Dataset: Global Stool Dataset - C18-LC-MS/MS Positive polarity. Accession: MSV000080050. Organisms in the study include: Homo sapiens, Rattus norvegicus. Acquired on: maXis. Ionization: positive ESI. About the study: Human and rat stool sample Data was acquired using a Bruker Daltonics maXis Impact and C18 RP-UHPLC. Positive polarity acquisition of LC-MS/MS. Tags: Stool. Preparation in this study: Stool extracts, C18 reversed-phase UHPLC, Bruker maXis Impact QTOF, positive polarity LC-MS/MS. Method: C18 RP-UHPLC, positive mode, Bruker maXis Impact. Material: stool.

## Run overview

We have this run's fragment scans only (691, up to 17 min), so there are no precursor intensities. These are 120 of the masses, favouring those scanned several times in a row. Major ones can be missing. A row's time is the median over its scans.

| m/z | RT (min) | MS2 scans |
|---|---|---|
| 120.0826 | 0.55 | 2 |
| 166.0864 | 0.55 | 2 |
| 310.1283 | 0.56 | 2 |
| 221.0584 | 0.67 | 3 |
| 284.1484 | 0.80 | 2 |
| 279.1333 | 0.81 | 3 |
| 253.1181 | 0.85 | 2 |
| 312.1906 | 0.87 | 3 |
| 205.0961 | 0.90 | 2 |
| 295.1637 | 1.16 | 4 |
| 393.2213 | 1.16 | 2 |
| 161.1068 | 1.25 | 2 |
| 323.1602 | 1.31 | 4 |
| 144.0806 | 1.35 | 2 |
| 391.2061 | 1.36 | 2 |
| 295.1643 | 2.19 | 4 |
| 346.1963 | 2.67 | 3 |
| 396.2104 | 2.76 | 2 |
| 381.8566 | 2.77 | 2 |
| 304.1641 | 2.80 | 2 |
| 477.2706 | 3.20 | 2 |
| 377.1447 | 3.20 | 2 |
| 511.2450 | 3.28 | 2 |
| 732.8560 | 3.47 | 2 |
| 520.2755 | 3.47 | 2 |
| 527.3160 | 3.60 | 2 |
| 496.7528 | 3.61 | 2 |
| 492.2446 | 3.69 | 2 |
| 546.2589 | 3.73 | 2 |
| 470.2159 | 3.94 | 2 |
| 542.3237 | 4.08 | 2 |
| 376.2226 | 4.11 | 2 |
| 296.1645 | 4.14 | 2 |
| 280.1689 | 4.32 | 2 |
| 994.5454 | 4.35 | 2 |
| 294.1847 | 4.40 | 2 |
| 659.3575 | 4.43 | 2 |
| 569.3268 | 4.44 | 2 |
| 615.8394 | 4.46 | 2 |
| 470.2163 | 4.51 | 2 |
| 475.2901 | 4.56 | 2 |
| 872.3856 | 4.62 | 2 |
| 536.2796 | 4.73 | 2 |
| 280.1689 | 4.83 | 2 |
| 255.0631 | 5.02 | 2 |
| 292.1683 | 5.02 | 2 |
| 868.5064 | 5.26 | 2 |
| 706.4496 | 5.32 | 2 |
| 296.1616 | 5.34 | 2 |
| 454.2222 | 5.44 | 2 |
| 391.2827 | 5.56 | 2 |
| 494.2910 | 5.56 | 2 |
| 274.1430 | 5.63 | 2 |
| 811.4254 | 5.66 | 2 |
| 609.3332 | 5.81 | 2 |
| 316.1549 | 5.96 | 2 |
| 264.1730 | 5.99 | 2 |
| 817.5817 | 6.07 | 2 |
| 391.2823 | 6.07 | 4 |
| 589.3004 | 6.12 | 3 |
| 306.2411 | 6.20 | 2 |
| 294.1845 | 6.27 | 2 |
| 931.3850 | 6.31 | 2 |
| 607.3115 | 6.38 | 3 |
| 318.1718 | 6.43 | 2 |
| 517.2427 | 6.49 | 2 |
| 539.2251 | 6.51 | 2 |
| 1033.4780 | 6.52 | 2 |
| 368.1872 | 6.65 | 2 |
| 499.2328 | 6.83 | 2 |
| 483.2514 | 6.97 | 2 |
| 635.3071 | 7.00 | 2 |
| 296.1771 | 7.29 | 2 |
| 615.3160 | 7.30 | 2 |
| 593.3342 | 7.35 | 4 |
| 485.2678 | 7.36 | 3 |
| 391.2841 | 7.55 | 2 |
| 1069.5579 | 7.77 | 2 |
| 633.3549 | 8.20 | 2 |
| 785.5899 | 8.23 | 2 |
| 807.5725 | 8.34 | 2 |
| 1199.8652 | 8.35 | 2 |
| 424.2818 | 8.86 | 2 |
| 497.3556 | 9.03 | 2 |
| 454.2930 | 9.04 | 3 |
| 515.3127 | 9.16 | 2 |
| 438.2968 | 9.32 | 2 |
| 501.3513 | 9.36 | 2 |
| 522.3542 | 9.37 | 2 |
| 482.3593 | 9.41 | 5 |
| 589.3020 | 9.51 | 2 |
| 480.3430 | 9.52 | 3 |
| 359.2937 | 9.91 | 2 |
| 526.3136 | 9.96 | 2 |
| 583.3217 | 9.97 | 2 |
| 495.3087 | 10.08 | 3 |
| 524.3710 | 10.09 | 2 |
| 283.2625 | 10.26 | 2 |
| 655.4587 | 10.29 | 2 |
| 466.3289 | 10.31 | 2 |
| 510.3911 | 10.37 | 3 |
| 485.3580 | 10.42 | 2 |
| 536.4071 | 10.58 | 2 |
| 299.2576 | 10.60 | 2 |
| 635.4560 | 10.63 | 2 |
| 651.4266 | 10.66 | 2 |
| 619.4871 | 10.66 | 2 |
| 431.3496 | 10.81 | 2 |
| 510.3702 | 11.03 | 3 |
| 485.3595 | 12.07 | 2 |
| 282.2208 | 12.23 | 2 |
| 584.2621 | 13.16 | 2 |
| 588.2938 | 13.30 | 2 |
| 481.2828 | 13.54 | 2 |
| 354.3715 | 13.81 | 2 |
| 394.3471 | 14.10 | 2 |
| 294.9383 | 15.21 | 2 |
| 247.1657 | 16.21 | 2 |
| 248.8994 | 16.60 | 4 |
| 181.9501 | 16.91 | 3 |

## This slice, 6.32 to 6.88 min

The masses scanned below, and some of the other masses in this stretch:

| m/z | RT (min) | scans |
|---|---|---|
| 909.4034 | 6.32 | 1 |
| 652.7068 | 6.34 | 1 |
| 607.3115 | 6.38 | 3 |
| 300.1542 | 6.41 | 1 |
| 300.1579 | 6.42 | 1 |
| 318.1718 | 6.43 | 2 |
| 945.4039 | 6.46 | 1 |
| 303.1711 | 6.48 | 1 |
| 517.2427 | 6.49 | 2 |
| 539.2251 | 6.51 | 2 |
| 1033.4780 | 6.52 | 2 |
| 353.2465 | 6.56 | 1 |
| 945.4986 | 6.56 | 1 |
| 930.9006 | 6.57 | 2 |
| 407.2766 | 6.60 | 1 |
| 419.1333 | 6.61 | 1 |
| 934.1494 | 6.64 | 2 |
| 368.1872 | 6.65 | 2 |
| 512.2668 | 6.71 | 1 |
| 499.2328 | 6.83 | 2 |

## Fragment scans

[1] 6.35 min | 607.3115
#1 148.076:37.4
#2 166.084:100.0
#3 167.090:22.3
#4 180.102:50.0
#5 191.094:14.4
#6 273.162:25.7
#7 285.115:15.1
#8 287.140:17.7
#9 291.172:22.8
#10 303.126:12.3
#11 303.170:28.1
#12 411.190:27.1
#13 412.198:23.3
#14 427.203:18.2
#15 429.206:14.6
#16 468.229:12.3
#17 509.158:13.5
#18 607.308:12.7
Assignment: Likely formula C33H42N4O7 ([M+H]+, ion C33H43N4O7+). A better scan would help confirm this. (p = 0.77).
Annotated peaks: 607.308: C33H43N4O7+ precursor; 468.229: C31H32O4+•; 412.198: C26H26N3O2+ (loss of C7H17NO5); 411.190: C23H27N2O5+ (loss of C10H16N2O2); 303.170: C17H23N2O3+; 303.126: C20H17NO2+•; 285.115: C20H15NO+•; 273.162: C21H21+; 191.094: C11H13NO2+•; 180.102: C10H14NO2+; 166.084: C7H10N4O+•

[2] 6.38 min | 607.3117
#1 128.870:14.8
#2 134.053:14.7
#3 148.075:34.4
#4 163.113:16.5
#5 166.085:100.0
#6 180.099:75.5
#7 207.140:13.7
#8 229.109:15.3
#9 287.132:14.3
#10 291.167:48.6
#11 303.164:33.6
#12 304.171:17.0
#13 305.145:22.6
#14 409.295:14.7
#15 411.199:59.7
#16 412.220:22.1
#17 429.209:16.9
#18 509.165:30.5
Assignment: Likely formula C33H42N4O7 ([M+H]+, ion C33H43N4O7+). (p = 0.77). Class: Tetrapyrroles and derivatives. A better scan would help confirm this.
Annotated peaks: 429.209: C22H29N4O5+ (loss of C11H14O2); 412.220: C23H30N3O4+ (loss of C10H13NO3); 411.199: C22H27N4O4+ (loss of C11H16O3); 305.145: C11H21N4O6+; 303.164: C12H23N4O5+; 291.167: C16H23N2O3+; 287.132: C11H19N4O5+; 229.109: C14H15NO2+•; 166.085: C9H12NO2+; 148.075: C9H10NO+

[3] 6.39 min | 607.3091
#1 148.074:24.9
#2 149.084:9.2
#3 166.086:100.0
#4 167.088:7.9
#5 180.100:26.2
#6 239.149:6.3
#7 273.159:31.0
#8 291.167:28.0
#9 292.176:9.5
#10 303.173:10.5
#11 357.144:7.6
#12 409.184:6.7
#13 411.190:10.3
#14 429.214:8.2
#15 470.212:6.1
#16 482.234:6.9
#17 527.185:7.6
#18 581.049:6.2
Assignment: Tentative composition C33H43N4O7+. (p = 0.88).
Annotated peaks: 470.212: C26H32NO7+ (loss of C7H11N3); 411.190: C23H27N2O5+ (loss of C10H16N2O2); 409.184: C22H25N4O4+ (loss of C11H18O3); 357.144: C19H21N2O5+; 303.173: C22H23O+; 273.159: C16H21N2O2+; 180.100: C10H14NO2+; 166.086: C9H12NO2+; 148.074: C9H10NO+

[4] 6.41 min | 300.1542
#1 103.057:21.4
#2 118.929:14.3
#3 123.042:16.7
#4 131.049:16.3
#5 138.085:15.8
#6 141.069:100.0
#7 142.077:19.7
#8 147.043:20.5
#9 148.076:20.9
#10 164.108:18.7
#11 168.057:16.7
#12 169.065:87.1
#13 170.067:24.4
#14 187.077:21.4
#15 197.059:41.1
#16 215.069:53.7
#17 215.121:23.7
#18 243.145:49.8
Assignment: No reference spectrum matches. Candidate ion formulas, none certain: C13H22N3O5+, score 0.09.

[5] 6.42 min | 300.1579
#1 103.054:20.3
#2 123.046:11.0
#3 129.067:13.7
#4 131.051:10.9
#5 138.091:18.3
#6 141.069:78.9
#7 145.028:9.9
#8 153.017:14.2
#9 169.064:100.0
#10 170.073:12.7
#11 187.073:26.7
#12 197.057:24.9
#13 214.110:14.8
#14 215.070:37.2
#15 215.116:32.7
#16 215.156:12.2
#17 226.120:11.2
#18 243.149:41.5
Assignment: Likely formula C18H21NO3 ([M+H]+, ion C18H22NO3+). (p = 0.76).
Annotated peaks: 226.120: C15H16NO+ (loss of C3H6O2); 215.070: C13H11O3+ (loss of C5H11N); 187.073: C12H11O2+ (loss of C6H11NO); 170.073: C12H10O+•; 169.064: C12H9O+ (loss of C6H13NO2); 145.028: C9H5O2+ (loss of C9H17NO); 141.069: C11H9+ (loss of C7H13NO3); 138.091: C8H12NO+ (loss of C10H10O2); 103.054: C8H7+ (loss of C10H15NO3)

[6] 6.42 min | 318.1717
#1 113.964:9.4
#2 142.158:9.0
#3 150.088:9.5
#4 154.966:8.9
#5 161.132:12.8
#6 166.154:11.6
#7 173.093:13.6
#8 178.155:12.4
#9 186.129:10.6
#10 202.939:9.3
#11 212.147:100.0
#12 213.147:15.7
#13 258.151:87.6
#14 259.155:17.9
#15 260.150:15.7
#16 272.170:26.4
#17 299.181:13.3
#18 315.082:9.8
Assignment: Tentative composition C18H24NO4+. A better scan would help confirm this.

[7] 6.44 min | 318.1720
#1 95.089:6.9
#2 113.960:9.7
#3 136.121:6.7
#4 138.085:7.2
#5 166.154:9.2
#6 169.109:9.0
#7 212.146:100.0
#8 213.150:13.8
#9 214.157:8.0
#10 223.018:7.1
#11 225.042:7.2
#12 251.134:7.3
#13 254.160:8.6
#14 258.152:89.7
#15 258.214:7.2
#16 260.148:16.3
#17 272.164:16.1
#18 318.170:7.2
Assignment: Tentative composition C15H28NO4S+. (p = 0.52).
Annotated peaks: 318.170: C15H28NO4S+ precursor; 258.152: C13H24NO2S+ (loss of C2H4O2); 214.157: C15H20N+; 212.146: C12H22NS+ (loss of C3H6O4)

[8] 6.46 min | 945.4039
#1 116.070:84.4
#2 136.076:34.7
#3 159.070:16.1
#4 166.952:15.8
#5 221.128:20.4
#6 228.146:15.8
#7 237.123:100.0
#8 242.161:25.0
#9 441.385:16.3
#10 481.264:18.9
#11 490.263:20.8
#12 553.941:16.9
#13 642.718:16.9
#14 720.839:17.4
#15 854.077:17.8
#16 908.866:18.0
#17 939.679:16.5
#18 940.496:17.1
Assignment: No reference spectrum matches. No formula scored well. Fragments with one fitting formula: 136.076 C8H10NO+, 116.070 C5H10NO2+.

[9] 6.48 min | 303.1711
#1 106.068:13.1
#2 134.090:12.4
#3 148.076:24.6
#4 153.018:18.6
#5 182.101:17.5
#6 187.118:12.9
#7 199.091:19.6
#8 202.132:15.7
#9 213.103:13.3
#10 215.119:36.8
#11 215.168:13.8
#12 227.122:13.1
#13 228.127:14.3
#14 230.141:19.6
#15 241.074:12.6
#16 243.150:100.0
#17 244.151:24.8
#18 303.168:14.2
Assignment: Tentative composition C17H23N2O3+. A better scan would help confirm this.

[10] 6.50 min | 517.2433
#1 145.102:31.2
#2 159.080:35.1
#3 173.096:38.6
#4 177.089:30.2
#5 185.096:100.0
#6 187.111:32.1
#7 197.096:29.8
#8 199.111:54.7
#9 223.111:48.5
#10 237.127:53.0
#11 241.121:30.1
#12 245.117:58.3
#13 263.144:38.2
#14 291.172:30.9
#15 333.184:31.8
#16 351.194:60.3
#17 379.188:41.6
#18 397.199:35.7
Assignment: Likely formula C28H36O9 ([M+H]+, ion C28H37O9+). (p = 0.93).
Annotated peaks: 397.199: C24H29O5+ (loss of C4H8O4); 379.188: C24H27O4+ (loss of C4H10O5); 351.194: C23H27O3+ (loss of C5H10O6); 333.184: C23H25O2+ (loss of C5H12O7); 291.172: C21H23O+; 263.144: C19H19O+; 245.117: C15H17O3+; 241.121: C16H17O2+; 237.127: C17H17O+; 223.111: C16H15O+; 199.111: C14H15O+; 197.096: C14H13O+; 187.111: C13H15O+; 185.096: C13H13O+; 177.089: C11H13O2+; 173.096: C12H13O+; 159.080: C11H11O+; 145.102: C11H13+

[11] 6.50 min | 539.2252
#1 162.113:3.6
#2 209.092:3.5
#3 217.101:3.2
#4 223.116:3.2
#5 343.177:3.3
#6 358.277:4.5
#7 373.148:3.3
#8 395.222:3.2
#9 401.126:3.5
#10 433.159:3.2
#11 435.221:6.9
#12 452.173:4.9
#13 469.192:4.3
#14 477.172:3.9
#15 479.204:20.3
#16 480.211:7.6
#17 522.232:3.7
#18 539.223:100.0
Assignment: Appears at about the same time as scan 10, and the two masses fit one molecule, C28H36O9, as [M+H]+ there and [M+Na]+ here. So this ion is probably C28H36NaO9+.

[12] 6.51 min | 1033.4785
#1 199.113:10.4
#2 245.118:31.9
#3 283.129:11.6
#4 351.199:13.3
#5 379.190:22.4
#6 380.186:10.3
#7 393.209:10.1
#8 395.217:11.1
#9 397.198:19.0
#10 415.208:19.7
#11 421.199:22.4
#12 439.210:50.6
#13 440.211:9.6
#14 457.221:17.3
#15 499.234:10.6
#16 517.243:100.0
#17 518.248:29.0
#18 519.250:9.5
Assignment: Elutes with scan 10, and together they fit one molecule, C28H36O9, as [M+H]+ there and [2M+H]+ here. The ion is then C56H73O18+.
Annotated peaks: 517.243: C28H37O9+; 457.221: C26H33O7+; 439.210: C26H31O6+; 421.199: C26H29O5+; 415.208: C24H31O6+; 397.198: C24H29O5+; 393.209: C18H33O9+; 379.190: C24H27O4+; 351.199: C16H31O8+; 245.118: C15H17O3+

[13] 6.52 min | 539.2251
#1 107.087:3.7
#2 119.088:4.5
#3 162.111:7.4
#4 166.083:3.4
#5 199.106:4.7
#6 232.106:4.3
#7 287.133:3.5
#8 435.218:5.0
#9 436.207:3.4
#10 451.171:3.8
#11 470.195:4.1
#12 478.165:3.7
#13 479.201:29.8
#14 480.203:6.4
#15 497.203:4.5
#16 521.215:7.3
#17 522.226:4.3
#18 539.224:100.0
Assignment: Comes out with scan 10, and together they fit one molecule, C28H36O9, as [M+H]+ there and [M+Na]+ here. So this ion is probably C28H36NaO9+.

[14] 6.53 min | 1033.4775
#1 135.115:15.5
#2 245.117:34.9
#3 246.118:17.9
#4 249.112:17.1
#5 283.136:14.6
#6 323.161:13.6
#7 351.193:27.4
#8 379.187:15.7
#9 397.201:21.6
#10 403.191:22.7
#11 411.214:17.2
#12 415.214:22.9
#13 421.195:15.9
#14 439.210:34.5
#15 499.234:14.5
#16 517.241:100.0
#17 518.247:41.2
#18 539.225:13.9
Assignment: Appears at about the same time as scan 10, and the two masses fit one molecule, C28H36O9, as [M+H]+ there and [2M+H]+ here. So this ion is probably C56H73O18+.
Annotated peaks: 517.241: C28H37O9+; 439.210: C26H31O6+; 421.195: C33H25+; 415.214: C17H35O11+; 411.214: C25H31O5+; 403.191: C26H27O4+; 397.201: C24H29O5+; 379.187: C24H27O4+; 351.193: C23H27O3+; 323.161: C21H23O3+; 283.136: C11H23O8+; 249.112: C14H17O4+; 245.117: C15H17O3+; 135.115: C10H15+

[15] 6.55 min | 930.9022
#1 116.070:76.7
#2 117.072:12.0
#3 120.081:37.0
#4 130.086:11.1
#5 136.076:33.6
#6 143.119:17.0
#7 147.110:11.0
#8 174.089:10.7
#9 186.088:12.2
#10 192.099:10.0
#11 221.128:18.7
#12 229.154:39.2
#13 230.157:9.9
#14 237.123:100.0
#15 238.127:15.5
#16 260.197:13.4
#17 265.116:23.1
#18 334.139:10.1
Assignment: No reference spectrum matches. No formula scored well. Fragments with one fitting formula: 136.076 C8H10NO+, 120.081 C8H10N+, 116.070 C5H10NO2+.

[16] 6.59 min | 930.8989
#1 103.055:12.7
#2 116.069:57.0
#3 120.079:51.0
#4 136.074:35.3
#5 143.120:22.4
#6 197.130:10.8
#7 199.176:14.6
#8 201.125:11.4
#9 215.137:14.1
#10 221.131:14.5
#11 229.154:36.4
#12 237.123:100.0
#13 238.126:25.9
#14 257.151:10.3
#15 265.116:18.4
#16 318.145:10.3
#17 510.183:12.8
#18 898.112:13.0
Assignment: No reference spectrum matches. No formula scored well. Fragments with one fitting formula: 116.069 C5H10NO2+, 103.055 C8H7+.

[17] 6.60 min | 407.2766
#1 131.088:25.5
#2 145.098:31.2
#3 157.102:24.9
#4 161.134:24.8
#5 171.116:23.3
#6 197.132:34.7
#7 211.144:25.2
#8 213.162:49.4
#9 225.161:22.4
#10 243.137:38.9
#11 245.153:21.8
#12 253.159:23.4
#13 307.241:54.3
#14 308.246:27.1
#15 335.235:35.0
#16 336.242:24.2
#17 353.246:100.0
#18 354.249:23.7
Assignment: Likely 3-alpha-7-beta-12-keto, CC(CCC(=O)O)C1CCC2C3C(O)CC4CC(O)CCC4(C)C3CC(=O)C12C or a close isomer (C24H38O5, [M+H]+).

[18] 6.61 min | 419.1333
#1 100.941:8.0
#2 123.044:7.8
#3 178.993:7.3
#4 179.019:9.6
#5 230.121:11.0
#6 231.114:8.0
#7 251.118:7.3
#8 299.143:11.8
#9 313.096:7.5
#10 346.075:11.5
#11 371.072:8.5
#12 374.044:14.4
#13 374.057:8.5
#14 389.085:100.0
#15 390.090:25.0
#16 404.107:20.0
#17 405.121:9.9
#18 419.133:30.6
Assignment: Likely formula C21H22O9 ([M+H]+, ion C21H23O9+). (p = 0.90).
Structure candidates for C21H22O9 [M+H]+, most likely first: Natsudaidain, COc1ccc(-c2oc3c(OC)c(OC)c(OC)c(OC)c3c(=O)c2O)cc1OC (7%); 3'-Hydroxy-5,6,7,8,4',5'-hexamethoxyflavone, COc1cc(-c2cc(=O)c3c(OC)c(OC)c(OC)c(OC)c3o2)cc(O)c1OC (4%); 8-Hydroxy-3,5,7,3',4',5'-hexamethoxyflavone, COc1cc(-c2oc3c(O)c(OC)cc(OC)c3c(=O)c2OC)cc(OC)c1OC (3%); other (86%)
Annotated peaks: 419.133: C21H23O9+ precursor; 404.107: C20H20O9+•; 389.085: C19H17O9+ (loss of C2H6); 123.044: C7H7O2+

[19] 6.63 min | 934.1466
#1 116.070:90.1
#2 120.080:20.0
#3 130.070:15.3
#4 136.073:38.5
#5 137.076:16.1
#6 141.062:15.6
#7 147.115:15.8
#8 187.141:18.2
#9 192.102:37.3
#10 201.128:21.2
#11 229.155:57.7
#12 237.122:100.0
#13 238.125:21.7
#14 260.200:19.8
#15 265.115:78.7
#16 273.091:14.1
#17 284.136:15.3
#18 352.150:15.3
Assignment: Tentatively 3-Hydroxy-3-methylglutaryl-CoA, CC(O)(CC(=O)O)CC(=O)SCCNC(=O)CCNC(=O)C(O)C(C)(C)COP(=O)(O)OP(=O)(O)OCC1OC(n2cnc3c(N)ncnc32)C(O)C1OP(=O)(O)O (C27H44N7O20P3S, [M+Na]+). (p = 0.58).
Structure candidates for C27H44N7O20P3S [M+Na]+, most likely first: 3-Hydroxy-3-methylglutaryl-CoA, CC(O)(CC(=O)O)CC(=O)SCCNC(=O)CCNC(=O)C(O)C(C)(C)COP(=O)(O)OP(=O)(O)OCC1OC(n2cnc3c(N)ncnc32)C(O)C1OP(=O)(O)O (58%); other (42%)
Annotated peaks: 147.115: C11H15+; 141.062: C4H10N2NaO2+; 120.080: C8H10N+; 116.070: C5H10NO2+

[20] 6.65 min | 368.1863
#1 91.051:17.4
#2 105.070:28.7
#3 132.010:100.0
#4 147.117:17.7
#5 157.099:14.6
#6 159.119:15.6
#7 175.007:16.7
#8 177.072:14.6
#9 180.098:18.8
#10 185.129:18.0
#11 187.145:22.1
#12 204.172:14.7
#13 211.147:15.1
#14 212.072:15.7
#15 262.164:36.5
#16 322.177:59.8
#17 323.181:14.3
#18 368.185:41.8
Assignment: The ion is C19H30NO4S+. A better scan would help confirm this.

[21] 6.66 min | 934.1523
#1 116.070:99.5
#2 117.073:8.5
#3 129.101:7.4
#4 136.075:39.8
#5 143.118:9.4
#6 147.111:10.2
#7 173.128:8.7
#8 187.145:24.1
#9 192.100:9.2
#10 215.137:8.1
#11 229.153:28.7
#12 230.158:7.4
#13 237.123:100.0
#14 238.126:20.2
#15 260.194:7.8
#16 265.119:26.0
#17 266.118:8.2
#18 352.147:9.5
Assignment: [M+Na]+ of C27H44N7O20P3S; a weak lead is 3-Hydroxy-3-methylglutaryl-CoA, CC(O)(CC(=O)O)CC(=O)SCCNC(=O)CCNC(=O)C(O)C(C)(C)COP(=O)(O)OP(=O)(O)OCC1OC(n2cnc3c(N)ncnc32)C(O)C1OP(=O)(O)O or something close to it. A better scan would help confirm this. (p = 0.66).
Structure candidates for C27H44N7O20P3S [M+Na]+, most likely first: 3-Hydroxy-3-methylglutaryl-CoA, CC(O)(CC(=O)O)CC(=O)SCCNC(=O)CCNC(=O)C(O)C(C)(C)COP(=O)(O)OP(=O)(O)OCC1OC(n2cnc3c(N)ncnc32)C(O)C1OP(=O)(O)O (35%); 3-Hydroxyadipyl-CoA, CC(C)(COP(=O)(O)OP(=O)(O)OCC1OC(n2cnc3c(N)ncnc32)C(O)C1OP(=O)(O)O)C(O)C(=O)NCCC(=O)NCCSC(=O)CC(O)CCC(=O)O (4%); other (61%)
Annotated peaks: 143.118: C7H15N2O+; 129.101: C6H13N2O+; 116.070: C5H10NO2+

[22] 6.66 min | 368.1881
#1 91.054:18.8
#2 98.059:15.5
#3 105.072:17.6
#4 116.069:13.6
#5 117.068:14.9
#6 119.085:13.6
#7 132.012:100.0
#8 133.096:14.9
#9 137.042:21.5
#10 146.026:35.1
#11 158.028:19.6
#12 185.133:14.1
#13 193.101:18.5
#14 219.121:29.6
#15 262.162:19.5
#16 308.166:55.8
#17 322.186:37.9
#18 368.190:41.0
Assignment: Likely formula C19H29NO4S ([M+H]+, ion C19H30NO4S+). (p = 0.84).
Annotated peaks: 368.190: C19H30NO4S+ precursor; 308.166: C17H26NO2S+ (loss of C2H4O2); 262.162: C16H24NS+ (loss of C3H6O4); 193.101: C15H13+; 146.026: C5H8NO2S+; 137.042: C8H9S+; 132.012: C4H6NO2S+; 119.085: C9H11+; 116.069: C5H10NO2+; 98.059: C5H8NO+; 91.054: C7H7+

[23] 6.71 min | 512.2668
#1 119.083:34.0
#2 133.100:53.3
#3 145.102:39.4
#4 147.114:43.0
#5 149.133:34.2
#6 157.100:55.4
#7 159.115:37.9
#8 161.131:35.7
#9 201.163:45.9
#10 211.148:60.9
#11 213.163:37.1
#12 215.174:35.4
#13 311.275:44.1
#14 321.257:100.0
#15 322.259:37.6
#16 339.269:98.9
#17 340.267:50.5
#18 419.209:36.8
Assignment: Tentative composition C26H42NO7S+. (p = 0.67).
Structure candidates for C26H41NO7S [M+H]+, most likely first: CC(CCC(=O)NCC(=O)O)C1CCC2C3CC=C4CC(OS(=O)(=O)O)CCC4(C)C3CCC12C (13%); other (87%)
Annotated peaks: 419.209: C20H35O7S+ (loss of C6H7N); 340.267: C20H38NOS+ (loss of C6H4O6); 321.257: C24H33+; 311.275: C20H39S+; 213.163: C16H21+; 211.148: C16H19+; 201.163: C15H21+; 161.131: C12H17+; 159.115: C12H15+; 157.100: C12H13+; 133.100: C10H13+

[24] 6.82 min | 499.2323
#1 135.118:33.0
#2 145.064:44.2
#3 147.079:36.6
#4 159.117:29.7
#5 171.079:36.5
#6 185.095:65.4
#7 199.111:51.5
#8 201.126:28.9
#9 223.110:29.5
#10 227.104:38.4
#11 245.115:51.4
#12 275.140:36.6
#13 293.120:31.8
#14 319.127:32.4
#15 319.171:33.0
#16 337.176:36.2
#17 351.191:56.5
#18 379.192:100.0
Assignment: Tentative composition C28H35O8+. (p = 0.54).
Annotated peaks: 275.140: C20H19O+; 245.115: C15H17O3+; 227.104: C15H15O2+; 223.110: C16H15O+; 201.126: C14H17O+; 199.111: C14H15O+; 185.095: C13H13O+; 171.079: C12H11O+; 159.117: C12H15+; 147.079: C10H11O+; 145.064: C10H9O+

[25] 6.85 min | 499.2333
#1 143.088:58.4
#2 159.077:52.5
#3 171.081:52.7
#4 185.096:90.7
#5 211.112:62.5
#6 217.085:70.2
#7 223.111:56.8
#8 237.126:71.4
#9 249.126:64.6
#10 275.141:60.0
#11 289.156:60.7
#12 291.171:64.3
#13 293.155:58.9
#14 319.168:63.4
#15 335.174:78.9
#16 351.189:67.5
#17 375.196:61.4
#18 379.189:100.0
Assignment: Tentative composition C28H35O8+. A better scan would help confirm this. (p = 0.80).
Annotated peaks: 379.189: C24H27O4+ (loss of C4H8O4); 375.196: C25H27O3+ (loss of C3H8O5); 319.168: C22H23O2+ (loss of C6H12O6); 291.171: C21H23O+; 289.156: C21H21O+; 275.141: C20H19O+; 249.126: C18H17O+; 237.126: C17H17O+; 223.111: C16H15O+; 217.085: C13H13O3+; 211.112: C15H15O+; 185.096: C13H13O+

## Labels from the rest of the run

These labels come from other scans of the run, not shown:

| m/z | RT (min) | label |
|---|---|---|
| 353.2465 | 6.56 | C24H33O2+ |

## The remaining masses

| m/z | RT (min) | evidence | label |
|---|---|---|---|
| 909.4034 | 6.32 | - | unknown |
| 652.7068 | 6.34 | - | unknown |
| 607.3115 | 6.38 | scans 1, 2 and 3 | probably C33H42N4O7 [M+H]+ |
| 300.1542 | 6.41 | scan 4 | unknown |
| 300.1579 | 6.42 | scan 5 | probably C18H21NO3 [M+H]+ |
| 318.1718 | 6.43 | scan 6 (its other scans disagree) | tentatively C18H24NO4+ |
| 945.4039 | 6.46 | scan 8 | unknown |
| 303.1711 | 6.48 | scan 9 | tentatively C17H23N2O3+ |
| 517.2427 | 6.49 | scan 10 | probably C28H36O9 [M+H]+ |
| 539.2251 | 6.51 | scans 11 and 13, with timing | probably [M+Na]+ of the molecule that gives 517.2427 (C28H36O9) |
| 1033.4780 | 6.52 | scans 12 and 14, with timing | probably [2M+H]+ of the molecule that gives 517.2427 (C28H36O9) |
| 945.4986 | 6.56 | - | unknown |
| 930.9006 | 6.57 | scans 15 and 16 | unknown |
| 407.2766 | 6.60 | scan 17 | likely 3-alpha-7-beta-12-keto or an isomer, C24H38O5 [M+H]+ |
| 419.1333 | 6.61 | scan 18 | probably C21H22O9 [M+H]+ |
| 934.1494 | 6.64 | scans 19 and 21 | tentatively 3-Hydroxy-3-methylglutaryl-CoA, C27H44N7O20P3S [M+Na]+ |
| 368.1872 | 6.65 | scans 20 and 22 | probably C19H29NO4S [M+H]+ |
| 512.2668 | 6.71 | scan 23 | tentatively C26H42NO7S+ |
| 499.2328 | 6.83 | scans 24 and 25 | tentatively C28H35O8+ |

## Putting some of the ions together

- At 6.49 min, 3 masses probably come from one molecule, C28H36O9: 517.2427 [M+H]+, 539.2251 [M+Na]+ and 1033.4780 [2M+H]+.